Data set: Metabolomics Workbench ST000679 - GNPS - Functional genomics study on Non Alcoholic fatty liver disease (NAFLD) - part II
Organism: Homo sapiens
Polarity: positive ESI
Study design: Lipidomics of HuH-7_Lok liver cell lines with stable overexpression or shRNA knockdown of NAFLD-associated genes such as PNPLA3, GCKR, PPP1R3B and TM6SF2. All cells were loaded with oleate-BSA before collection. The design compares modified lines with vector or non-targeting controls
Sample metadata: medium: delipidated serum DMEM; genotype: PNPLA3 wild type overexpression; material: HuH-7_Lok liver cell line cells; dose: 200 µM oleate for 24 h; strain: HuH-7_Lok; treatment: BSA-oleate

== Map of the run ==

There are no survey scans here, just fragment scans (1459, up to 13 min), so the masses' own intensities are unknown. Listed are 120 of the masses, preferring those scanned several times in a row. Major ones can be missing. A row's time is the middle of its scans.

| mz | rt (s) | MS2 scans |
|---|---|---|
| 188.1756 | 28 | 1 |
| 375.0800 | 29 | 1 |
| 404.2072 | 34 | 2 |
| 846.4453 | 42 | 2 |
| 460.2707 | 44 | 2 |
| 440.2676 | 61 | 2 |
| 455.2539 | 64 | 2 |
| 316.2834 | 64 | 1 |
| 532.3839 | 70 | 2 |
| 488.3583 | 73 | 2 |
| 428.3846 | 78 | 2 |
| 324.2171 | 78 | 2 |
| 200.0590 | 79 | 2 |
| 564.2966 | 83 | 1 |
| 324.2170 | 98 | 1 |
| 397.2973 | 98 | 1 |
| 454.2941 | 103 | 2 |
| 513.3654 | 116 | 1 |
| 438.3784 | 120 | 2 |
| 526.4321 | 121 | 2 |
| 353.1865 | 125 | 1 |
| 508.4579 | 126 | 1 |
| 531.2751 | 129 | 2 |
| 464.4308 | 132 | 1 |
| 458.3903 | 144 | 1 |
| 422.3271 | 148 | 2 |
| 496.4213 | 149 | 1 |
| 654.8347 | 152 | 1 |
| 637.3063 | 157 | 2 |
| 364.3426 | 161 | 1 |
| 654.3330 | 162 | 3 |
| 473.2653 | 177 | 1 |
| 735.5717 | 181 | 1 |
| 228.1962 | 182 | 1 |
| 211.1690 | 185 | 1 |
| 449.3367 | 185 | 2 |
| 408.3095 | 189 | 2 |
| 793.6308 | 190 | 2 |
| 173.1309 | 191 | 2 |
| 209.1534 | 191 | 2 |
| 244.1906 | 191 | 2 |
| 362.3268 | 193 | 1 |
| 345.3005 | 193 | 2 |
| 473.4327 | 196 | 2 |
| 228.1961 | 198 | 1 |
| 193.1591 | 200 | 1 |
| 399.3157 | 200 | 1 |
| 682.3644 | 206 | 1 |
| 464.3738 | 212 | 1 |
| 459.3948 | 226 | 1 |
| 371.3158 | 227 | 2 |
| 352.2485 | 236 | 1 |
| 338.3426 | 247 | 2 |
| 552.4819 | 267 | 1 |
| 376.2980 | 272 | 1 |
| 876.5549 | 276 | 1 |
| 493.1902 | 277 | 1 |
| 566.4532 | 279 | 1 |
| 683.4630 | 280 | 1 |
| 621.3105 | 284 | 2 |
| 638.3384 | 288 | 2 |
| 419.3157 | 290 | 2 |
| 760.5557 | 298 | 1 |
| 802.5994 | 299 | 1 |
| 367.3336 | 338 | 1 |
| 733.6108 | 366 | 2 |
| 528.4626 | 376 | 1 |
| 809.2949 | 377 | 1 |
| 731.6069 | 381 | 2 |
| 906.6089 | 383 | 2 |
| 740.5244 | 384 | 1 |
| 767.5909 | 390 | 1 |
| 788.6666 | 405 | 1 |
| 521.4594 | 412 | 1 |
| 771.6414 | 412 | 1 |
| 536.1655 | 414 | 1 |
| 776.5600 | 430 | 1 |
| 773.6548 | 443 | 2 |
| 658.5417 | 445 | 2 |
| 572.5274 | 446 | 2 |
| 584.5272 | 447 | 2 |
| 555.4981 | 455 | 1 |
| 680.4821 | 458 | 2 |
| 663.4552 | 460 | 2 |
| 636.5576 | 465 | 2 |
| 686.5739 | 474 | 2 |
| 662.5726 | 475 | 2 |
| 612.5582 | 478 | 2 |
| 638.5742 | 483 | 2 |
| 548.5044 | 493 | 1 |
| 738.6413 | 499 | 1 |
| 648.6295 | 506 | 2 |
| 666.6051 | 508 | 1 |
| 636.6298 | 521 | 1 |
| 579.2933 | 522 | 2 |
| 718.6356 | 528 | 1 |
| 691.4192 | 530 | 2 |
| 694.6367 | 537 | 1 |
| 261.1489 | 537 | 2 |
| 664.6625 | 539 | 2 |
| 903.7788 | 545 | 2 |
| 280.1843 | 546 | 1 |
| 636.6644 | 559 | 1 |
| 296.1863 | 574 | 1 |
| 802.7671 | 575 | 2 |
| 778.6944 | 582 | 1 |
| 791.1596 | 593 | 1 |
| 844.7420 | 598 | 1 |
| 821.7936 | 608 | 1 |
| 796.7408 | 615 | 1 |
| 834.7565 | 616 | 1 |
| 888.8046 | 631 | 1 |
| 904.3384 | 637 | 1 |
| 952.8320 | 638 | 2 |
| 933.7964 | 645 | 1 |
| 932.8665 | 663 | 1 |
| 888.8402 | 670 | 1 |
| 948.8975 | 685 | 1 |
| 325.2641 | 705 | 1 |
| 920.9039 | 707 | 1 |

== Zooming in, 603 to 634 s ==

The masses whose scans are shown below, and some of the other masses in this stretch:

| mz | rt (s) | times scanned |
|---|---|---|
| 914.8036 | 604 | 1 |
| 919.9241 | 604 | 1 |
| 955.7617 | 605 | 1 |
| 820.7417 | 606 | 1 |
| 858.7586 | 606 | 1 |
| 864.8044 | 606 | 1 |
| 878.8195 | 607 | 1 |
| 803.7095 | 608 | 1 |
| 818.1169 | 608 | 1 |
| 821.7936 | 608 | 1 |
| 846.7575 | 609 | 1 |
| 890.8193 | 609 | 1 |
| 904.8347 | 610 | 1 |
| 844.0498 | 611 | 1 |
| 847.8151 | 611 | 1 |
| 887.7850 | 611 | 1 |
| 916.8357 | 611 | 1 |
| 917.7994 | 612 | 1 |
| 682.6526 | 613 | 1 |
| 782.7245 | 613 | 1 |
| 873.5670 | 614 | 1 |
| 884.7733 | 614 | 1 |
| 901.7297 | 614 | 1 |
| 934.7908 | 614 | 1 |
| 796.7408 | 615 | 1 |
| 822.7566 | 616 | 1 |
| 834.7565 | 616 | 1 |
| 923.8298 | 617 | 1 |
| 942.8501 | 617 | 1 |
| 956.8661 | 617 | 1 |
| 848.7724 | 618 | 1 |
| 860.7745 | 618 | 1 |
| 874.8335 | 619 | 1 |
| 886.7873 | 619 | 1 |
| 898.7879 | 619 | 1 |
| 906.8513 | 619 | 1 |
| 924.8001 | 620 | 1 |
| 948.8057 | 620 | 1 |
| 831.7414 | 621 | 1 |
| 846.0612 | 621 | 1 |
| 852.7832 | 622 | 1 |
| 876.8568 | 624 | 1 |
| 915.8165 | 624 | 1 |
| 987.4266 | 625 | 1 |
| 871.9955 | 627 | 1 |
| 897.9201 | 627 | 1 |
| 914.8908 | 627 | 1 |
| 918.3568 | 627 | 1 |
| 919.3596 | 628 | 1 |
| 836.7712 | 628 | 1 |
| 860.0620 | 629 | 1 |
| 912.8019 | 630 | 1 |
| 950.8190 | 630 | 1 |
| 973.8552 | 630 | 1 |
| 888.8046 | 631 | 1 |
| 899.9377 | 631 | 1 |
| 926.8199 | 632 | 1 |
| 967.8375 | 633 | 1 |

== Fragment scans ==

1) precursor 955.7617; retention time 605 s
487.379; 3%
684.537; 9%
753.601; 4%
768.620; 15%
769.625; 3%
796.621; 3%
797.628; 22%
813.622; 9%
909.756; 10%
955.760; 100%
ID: Losses from the precursor: CH2O2 to 909.756.

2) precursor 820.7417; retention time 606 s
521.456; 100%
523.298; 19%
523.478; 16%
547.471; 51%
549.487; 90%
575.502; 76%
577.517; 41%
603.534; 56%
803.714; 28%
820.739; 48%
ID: Lipid: TG 48:2 (C51H94O6, [M+NH4]+). Sum composition; the individual chains are not resolved.
Annotated peaks: m/z 820.739 C51H98NO6+ (precursor) | m/z 803.714 C51H95O6+ (loss of NH3) | m/z 603.534 C39H71O4+ | m/z 577.517 C37H69O4+ | m/z 575.502 C37H67O4+ | m/z 549.487 C35H65O4+ | m/z 547.471 C35H63O4+ | m/z 521.456 C33H61O4+

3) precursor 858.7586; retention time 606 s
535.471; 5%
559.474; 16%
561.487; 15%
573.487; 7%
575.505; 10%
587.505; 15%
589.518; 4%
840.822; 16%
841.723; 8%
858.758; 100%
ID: Lipid: TG 51:4 (C54H96O6, [M+NH4]+).
Annotated peaks: m/z 858.758 C54H100NO6+ (precursor) | m/z 589.518 C38H69O4+ | m/z 587.505 C38H67O4+ | m/z 575.505 C37H67O4+ | m/z 573.487 C37H65O4+ | m/z 561.487 C36H65O4+ | m/z 559.474 C36H63O4+ | m/z 535.471 C34H63O4+

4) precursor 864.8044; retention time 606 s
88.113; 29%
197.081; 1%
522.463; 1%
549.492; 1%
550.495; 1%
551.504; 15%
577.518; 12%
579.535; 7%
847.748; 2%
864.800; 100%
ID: Ion formula C54H106NO6+; adduct and structure open. Class: Glycerolipids.
Annotated peaks: m/z 864.800 C54H106NO6+ (precursor) | m/z 579.535 C37H71O4+ | m/z 577.518 C37H69O4+ | m/z 551.504 C35H67O4+ | m/z 197.081 C10H13O4+

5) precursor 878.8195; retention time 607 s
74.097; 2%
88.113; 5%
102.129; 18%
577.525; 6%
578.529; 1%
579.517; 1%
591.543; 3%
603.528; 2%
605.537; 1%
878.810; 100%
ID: By mass alone: 102.129 C6H16N+, 88.113 C5H14N+, 74.097 C4H12N+.

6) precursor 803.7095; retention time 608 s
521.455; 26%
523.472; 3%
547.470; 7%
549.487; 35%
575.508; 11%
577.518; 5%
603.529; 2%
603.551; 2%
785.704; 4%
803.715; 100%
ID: Best ion formula, uncertain: C51H95O6+.
Annotated peaks: m/z 803.715 C51H95O6+ (precursor) | m/z 785.704 C51H93O5+ (loss of H2O) | m/z 577.518 C37H69O4+ | m/z 549.487 C35H65O4+ | m/z 547.470 C35H63O4+ | m/z 523.472 C33H63O4+ | m/z 521.455 C33H61O4+

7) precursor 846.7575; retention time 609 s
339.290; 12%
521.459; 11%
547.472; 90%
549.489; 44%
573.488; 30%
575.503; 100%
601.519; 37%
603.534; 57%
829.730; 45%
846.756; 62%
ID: Level 3: TG 50:3 | C53H96O6 | [M+NH4]+. Only the total of carbons and double bonds is known.
Annotated peaks: m/z 846.756 C53H100NO6+ (precursor) | m/z 829.730 C53H97O6+ (loss of NH3) | m/z 603.534 C39H71O4+ | m/z 601.519 C39H69O4+ | m/z 575.503 C37H67O4+ | m/z 573.488 C37H65O4+ | m/z 549.489 C35H65O4+ | m/z 547.472 C35H63O4+ | m/z 521.459 C33H61O4+ | m/z 339.290 C21H39O3+

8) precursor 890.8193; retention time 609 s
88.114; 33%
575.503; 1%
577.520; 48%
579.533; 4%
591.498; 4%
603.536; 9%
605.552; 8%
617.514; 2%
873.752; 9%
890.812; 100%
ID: Ion formula C56H108NO6+; adduct and structure open. Class: Glycerolipids.
Annotated peaks: m/z 890.812 C56H108NO6+ (precursor) | m/z 605.552 C39H73O4+ | m/z 603.536 C39H71O4+ | m/z 591.498 C37H67O5+ | m/z 579.533 C37H71O4+ | m/z 577.520 C37H69O4+

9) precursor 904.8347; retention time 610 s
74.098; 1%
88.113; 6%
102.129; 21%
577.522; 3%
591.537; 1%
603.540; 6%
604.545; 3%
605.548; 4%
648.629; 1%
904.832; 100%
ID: Best ion formula, uncertain: C57H110NO6+. This scan alone may not settle the call.

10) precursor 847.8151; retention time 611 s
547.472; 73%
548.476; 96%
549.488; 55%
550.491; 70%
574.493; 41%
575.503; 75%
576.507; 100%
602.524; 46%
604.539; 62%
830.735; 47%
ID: Best ion formula, uncertain: C55H107O5+. This scan alone may not settle the call.

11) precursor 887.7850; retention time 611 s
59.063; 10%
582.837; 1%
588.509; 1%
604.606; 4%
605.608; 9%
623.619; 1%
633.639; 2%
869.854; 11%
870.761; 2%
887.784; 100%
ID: Ion formula C55H103N2O6+; adduct and structure open. Another ion of the same compound would help confirm this.

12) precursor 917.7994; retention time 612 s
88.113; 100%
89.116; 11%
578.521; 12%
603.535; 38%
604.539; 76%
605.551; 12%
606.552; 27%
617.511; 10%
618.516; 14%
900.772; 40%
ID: Losses from the precursor: NH3 to 900.772. By mass alone: 88.113 C5H14N+.

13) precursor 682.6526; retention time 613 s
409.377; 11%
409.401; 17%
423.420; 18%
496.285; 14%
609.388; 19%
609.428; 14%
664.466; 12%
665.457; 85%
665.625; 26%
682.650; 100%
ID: Best ion formula, uncertain: C46H84NO2+.

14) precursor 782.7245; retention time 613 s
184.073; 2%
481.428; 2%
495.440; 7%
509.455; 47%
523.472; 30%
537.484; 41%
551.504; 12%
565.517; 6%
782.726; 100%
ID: triacylglycerol; TG 45:0; C48H92O6; [M+NH4]+. Only the total of carbons and double bonds is known.
Annotated peaks: m/z 782.726 C48H96NO6+ (precursor) | m/z 565.517 C36H69O4+ | m/z 551.504 C35H67O4+ | m/z 523.472 C33H63O4+ | m/z 509.455 C32H61O4+ | m/z 495.440 C31H59O4+

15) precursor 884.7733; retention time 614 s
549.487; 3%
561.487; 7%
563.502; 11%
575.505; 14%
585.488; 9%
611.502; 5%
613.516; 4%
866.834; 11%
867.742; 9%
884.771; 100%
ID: Level 3: TG 53:5 | C56H98O6 | [M+NH4]+.
Annotated peaks: m/z 884.771 C56H102NO6+ (precursor) | m/z 867.742 C56H99O6+ (loss of NH3) | m/z 613.516 C40H69O4+ | m/z 611.502 C40H67O4+ | m/z 585.488 C38H65O4+ | m/z 575.505 C37H67O4+ | m/z 563.502 C36H67O4+ | m/z 561.487 C36H65O4+ | m/z 549.487 C35H65O4+

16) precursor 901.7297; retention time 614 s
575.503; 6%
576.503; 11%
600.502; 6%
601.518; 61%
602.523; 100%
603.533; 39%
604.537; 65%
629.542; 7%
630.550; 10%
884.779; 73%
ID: Best ion formula, uncertain: C57H98NaO6+.

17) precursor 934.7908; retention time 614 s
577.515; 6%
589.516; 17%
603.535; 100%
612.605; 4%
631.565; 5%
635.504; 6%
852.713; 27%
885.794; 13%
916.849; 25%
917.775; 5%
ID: Level 3: TG 57:8 | C60H100O6 | [M+NH4]+.
Annotated peaks: m/z 635.504 C42H67O4+ | m/z 631.565 C41H75O4+ | m/z 603.535 C39H71O4+ | m/z 589.516 C38H69O4+

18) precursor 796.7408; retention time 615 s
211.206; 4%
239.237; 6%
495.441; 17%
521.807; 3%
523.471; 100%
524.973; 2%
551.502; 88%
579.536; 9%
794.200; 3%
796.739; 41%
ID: [M+NH4]+ of TG 46:0, C49H94O6 (rule-based lipid annotation). Sum composition; the individual chains are not resolved.
Annotated peaks: m/z 796.739 C49H98NO6+ (precursor) | m/z 579.536 C37H71O4+ | m/z 551.502 C35H67O4+ | m/z 523.471 C33H63O4+ | m/z 495.441 C31H59O4+ | m/z 239.237 C16H31O+

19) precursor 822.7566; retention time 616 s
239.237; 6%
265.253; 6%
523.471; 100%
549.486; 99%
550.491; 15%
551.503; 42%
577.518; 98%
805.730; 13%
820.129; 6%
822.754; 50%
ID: triacylglycerol; TG 48:1; C51H96O6; [M+NH4]+.
Annotated peaks: m/z 822.754 C51H100NO6+ (precursor) | m/z 805.730 C51H97O6+ (loss of NH3) | m/z 577.518 C37H69O4+ | m/z 551.503 C35H67O4+ | m/z 549.486 C35H65O4+ | m/z 523.471 C33H63O4+ | m/z 265.253 C18H33O+ | m/z 239.237 C16H31O+

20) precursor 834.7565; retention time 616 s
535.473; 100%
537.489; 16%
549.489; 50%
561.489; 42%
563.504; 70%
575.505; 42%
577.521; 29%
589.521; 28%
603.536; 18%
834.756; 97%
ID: triacylglycerol; TG 49:2; C52H96O6; [M+NH4]+.
Annotated peaks: m/z 834.756 C52H100NO6+ (precursor) | m/z 603.536 C39H71O4+ | m/z 589.521 C38H69O4+ | m/z 577.521 C37H69O4+ | m/z 575.505 C37H67O4+ | m/z 563.504 C36H67O4+ | m/z 561.489 C36H65O4+ | m/z 549.489 C35H65O4+ | m/z 537.489 C34H65O4+ | m/z 535.473 C34H63O4+

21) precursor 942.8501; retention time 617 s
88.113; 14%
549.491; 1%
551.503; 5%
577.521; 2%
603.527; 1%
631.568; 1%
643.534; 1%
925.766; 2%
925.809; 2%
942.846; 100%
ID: Best ion formula, uncertain: C60H112NO6+.
Annotated peaks: m/z 942.846 C60H112NO6+ (precursor) | m/z 631.568 C41H75O4+ | m/z 577.521 C37H69O4+ | m/z 551.503 C35H67O4+

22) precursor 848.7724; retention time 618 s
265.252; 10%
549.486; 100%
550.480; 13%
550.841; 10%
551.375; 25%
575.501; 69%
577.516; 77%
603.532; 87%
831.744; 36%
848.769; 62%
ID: triacylglycerol; TG 50:2; C53H98O6; [M+NH4]+.
Annotated peaks: m/z 848.769 C53H102NO6+ (precursor) | m/z 831.744 C53H99O6+ (loss of NH3) | m/z 603.532 C39H71O4+ | m/z 577.516 C37H69O4+ | m/z 575.501 C37H67O4+ | m/z 549.486 C35H65O4+ | m/z 265.252 C18H33O+

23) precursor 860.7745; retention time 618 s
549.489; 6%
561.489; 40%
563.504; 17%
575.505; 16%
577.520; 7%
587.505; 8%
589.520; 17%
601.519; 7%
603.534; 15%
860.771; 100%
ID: triacylglycerol; TG 51:3; C54H98O6; [M+NH4]+.
Annotated peaks: m/z 860.771 C54H102NO6+ (precursor) | m/z 603.534 C39H71O4+ | m/z 601.519 C39H69O4+ | m/z 589.520 C38H69O4+ | m/z 587.505 C38H67O4+ | m/z 577.520 C37H69O4+ | m/z 575.505 C37H67O4+ | m/z 563.504 C36H67O4+ | m/z 561.489 C36H65O4+ | m/z 549.489 C35H65O4+

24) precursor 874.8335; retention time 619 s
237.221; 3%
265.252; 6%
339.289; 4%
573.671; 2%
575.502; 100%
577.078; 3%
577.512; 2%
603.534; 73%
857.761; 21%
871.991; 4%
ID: Best ion formula, uncertain: C57H109O5+.

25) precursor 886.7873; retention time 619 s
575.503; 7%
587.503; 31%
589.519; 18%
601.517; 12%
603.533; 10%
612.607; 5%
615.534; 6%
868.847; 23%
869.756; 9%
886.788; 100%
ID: [M+NH4]+ of TG 53:4, C56H100O6 (rule-based lipid annotation).
Annotated peaks: m/z 886.788 C56H104NO6+ (precursor) | m/z 869.756 C56H101O6+ (loss of NH3) | m/z 615.534 C40H71O4+ | m/z 612.607 C42H78NO+ | m/z 603.533 C39H71O4+ | m/z 601.517 C39H69O4+ | m/z 589.519 C38H69O4+ | m/z 587.503 C38H67O4+ | m/z 575.503 C37H67O4+

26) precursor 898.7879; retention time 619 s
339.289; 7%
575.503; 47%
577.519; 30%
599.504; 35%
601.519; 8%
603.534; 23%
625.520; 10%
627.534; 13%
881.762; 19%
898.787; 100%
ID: triacylglycerol; TG 54:5; C57H100O6; [M+NH4]+. Sum composition; the individual chains are not resolved.
Annotated peaks: m/z 898.787 C57H104NO6+ (precursor) | m/z 881.762 C57H101O6+ (loss of NH3) | m/z 627.534 C41H71O4+ | m/z 625.520 C41H69O4+ | m/z 603.534 C39H71O4+ | m/z 601.519 C39H69O4+ | m/z 599.504 C39H67O4+ | m/z 577.519 C37H69O4+ | m/z 575.503 C37H67O4+ | m/z 339.289 C21H39O3+

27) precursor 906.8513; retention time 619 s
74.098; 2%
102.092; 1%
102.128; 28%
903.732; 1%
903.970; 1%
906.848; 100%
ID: Ion formula C57H112NO6+; adduct and structure open.

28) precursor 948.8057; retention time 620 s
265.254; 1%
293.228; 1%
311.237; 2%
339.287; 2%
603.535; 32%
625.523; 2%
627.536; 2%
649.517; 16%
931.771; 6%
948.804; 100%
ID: [M+NH4]+ of TG 58:8, C61H102O6 (rule-based lipid annotation).
Annotated peaks: m/z 948.804 C61H106NO6+ (precursor) | m/z 931.771 C61H103O6+ (loss of NH3) | m/z 649.517 C43H69O4+ | m/z 627.536 C41H71O4+ | m/z 625.523 C41H69O4+ | m/z 603.535 C39H71O4+ | m/z 311.237 C22H31O+

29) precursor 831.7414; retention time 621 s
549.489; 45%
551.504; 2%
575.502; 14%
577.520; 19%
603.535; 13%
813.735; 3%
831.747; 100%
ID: Ion C53H99O6+, likely [M+H]+ of C53H98O6; structure open. Class: Glycerolipids.
Annotated peaks: m/z 831.747 C53H99O6+ (precursor) | m/z 813.735 C53H97O5+ (loss of H2O) | m/z 603.535 C39H71O4+ | m/z 577.520 C37H69O4+ | m/z 575.502 C37H67O4+ | m/z 549.489 C35H65O4+

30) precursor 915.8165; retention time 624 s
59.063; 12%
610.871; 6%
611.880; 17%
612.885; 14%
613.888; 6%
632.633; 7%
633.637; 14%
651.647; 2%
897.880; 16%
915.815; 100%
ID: Best ion formula, uncertain: C57H107N2O6+. Another ion of the same compound would help confirm this.

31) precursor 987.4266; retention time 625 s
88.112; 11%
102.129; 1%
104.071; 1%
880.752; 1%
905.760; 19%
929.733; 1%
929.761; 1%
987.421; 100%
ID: By mass alone: 102.129 C6H16N+, 88.112 C5H14N+.

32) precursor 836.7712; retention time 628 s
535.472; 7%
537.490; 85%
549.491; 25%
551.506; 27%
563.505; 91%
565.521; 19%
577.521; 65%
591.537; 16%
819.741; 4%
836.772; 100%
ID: triacylglycerol; TG 49:1; C52H98O6; [M+NH4]+. Only the total of carbons and double bonds is known.
Annotated peaks: m/z 836.772 C52H102NO6+ (precursor) | m/z 819.741 C52H99O6+ (loss of NH3) | m/z 591.537 C38H71O4+ | m/z 577.521 C37H69O4+ | m/z 565.521 C36H69O4+ | m/z 563.505 C36H67O4+ | m/z 551.506 C35H67O4+ | m/z 549.491 C35H65O4+ | m/z 537.490 C34H65O4+ | m/z 535.472 C34H63O4+

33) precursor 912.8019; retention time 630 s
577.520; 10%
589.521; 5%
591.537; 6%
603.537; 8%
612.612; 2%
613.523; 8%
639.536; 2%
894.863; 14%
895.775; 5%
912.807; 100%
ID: Ion formula C58H106NO6+; adduct and structure open. Class: Glycerolipids.
Annotated peaks: m/z 912.807 C58H106NO6+ (precursor) | m/z 895.775 C58H103O6+ (loss of NH3) | m/z 639.536 C42H71O4+ | m/z 613.523 C40H69O4+ | m/z 603.537 C39H71O4+ | m/z 589.521 C38H69O4+ | m/z 577.520 C37H69O4+

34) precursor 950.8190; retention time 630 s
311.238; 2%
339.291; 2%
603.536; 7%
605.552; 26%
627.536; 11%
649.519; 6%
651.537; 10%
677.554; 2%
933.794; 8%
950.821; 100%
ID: triacylglycerol; TG 58:7; C61H104O6; [M+NH4]+.
Annotated peaks: m/z 950.821 C61H108NO6+ (precursor) | m/z 933.794 C61H105O6+ (loss of NH3) | m/z 677.554 C45H73O4+ | m/z 651.537 C43H71O4+ | m/z 649.519 C43H69O4+ | m/z 627.536 C41H71O4+ | m/z 605.552 C39H73O4+ | m/z 603.536 C39H71O4+ | m/z 311.238 C22H31O+

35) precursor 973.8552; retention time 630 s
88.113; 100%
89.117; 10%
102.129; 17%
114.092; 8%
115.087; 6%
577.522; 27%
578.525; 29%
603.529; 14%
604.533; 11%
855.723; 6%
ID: By mass alone: 115.087 C5H11N2O+, 114.092 C6H12NO+, 88.113 C5H14N+.

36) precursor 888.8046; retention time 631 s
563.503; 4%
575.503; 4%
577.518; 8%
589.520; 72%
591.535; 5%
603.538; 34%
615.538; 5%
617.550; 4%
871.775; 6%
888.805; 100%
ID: [M+NH4]+ of TG 53:3, C56H102O6 (rule-based lipid annotation). Sum composition; the individual chains are not resolved.
Annotated peaks: m/z 888.805 C56H106NO6+ (precursor) | m/z 871.775 C56H103O6+ (loss of NH3) | m/z 617.550 C40H73O4+ | m/z 615.538 C40H71O4+ | m/z 603.538 C39H71O4+ | m/z 591.535 C38H71O4+ | m/z 589.520 C38H69O4+ | m/z 577.518 C37H69O4+ | m/z 575.503 C37H67O4+ | m/z 563.503 C36H67O4+

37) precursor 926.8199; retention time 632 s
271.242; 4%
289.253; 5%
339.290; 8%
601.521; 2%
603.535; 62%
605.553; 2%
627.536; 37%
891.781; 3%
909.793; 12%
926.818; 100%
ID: [M+NH4]+ of TG 56:5, C59H104O6 (rule-based lipid annotation). Sum composition; the individual chains are not resolved.
Annotated peaks: m/z 926.818 C59H108NO6+ (precursor) | m/z 909.793 C59H105O6+ (loss of NH3) | m/z 891.781 C59H103O5+ (loss of H2O + NH3) | m/z 627.536 C41H71O4+ | m/z 603.535 C39H71O4+ | m/z 339.290 C21H39O3+ | m/z 289.253 C20H33O+ | m/z 271.242 C20H31+

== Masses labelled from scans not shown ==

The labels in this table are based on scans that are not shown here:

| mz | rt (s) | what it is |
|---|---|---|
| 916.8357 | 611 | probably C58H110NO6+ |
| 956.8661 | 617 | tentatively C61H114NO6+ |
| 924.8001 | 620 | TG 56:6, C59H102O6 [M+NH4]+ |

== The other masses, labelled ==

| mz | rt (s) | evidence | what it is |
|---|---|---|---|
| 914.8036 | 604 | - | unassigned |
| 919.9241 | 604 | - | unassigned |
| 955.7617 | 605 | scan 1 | unassigned |
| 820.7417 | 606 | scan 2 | TG 48:2, C51H94O6 [M+NH4]+ |
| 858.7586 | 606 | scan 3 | TG 51:4, C54H96O6 [M+NH4]+ |
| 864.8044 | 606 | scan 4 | C54H106NO6+ |
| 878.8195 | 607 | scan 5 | unassigned |
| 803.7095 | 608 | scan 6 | tentatively C51H95O6+ |
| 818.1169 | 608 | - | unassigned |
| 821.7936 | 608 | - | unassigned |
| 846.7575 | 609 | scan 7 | TG 50:3, C53H96O6 [M+NH4]+ |
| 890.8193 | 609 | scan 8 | C56H108NO6+ |
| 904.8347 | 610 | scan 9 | tentatively C57H110NO6+ |
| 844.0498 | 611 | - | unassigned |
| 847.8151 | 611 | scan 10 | tentatively C55H107O5+ |
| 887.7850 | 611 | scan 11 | probably C55H103N2O6+ |
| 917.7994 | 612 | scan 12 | unassigned |
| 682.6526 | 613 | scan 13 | tentatively C46H84NO2+ |
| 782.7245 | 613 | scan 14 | TG 45:0, C48H92O6 [M+NH4]+ |
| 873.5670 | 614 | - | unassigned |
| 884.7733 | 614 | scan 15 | TG 53:5, C56H98O6 [M+NH4]+ |
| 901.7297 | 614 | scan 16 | tentatively C57H98NaO6+ |
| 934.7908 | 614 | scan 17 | TG 57:8, C60H100O6 [M+NH4]+ |
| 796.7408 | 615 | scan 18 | TG 46:0, C49H94O6 [M+NH4]+ |
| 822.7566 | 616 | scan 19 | TG 48:1, C51H96O6 [M+NH4]+ |
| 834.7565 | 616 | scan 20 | TG 49:2, C52H96O6 [M+NH4]+ |
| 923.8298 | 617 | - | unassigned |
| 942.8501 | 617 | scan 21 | tentatively C60H112NO6+ |
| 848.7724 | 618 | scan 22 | TG 50:2, C53H98O6 [M+NH4]+ |
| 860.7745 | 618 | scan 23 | TG 51:3, C54H98O6 [M+NH4]+ |
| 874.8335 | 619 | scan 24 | perhaps an isotope peak of C57H109O5+ |
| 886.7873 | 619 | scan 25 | TG 53:4, C56H100O6 [M+NH4]+ |
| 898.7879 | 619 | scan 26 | TG 54:5, C57H100O6 [M+NH4]+ |
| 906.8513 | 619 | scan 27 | C57H112NO6+ |
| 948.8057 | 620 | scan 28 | TG 58:8, C61H102O6 [M+NH4]+ |
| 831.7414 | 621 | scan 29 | probably C53H98O6 [M+H]+ |
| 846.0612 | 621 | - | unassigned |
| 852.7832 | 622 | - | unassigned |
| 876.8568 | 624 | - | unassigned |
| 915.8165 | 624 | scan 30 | tentatively C57H107N2O6+ |
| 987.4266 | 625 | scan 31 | unassigned |
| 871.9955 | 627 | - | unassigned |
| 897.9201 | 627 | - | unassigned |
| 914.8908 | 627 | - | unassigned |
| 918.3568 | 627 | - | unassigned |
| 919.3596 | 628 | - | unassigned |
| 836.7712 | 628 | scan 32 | TG 49:1, C52H98O6 [M+NH4]+ |
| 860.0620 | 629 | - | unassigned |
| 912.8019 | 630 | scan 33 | C58H106NO6+ |
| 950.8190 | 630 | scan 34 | TG 58:7, C61H104O6 [M+NH4]+ |
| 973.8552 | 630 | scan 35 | unassigned |
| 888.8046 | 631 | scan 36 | TG 53:3, C56H102O6 [M+NH4]+ |
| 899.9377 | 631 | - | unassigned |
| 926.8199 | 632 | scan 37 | TG 56:5, C59H104O6 [M+NH4]+ |
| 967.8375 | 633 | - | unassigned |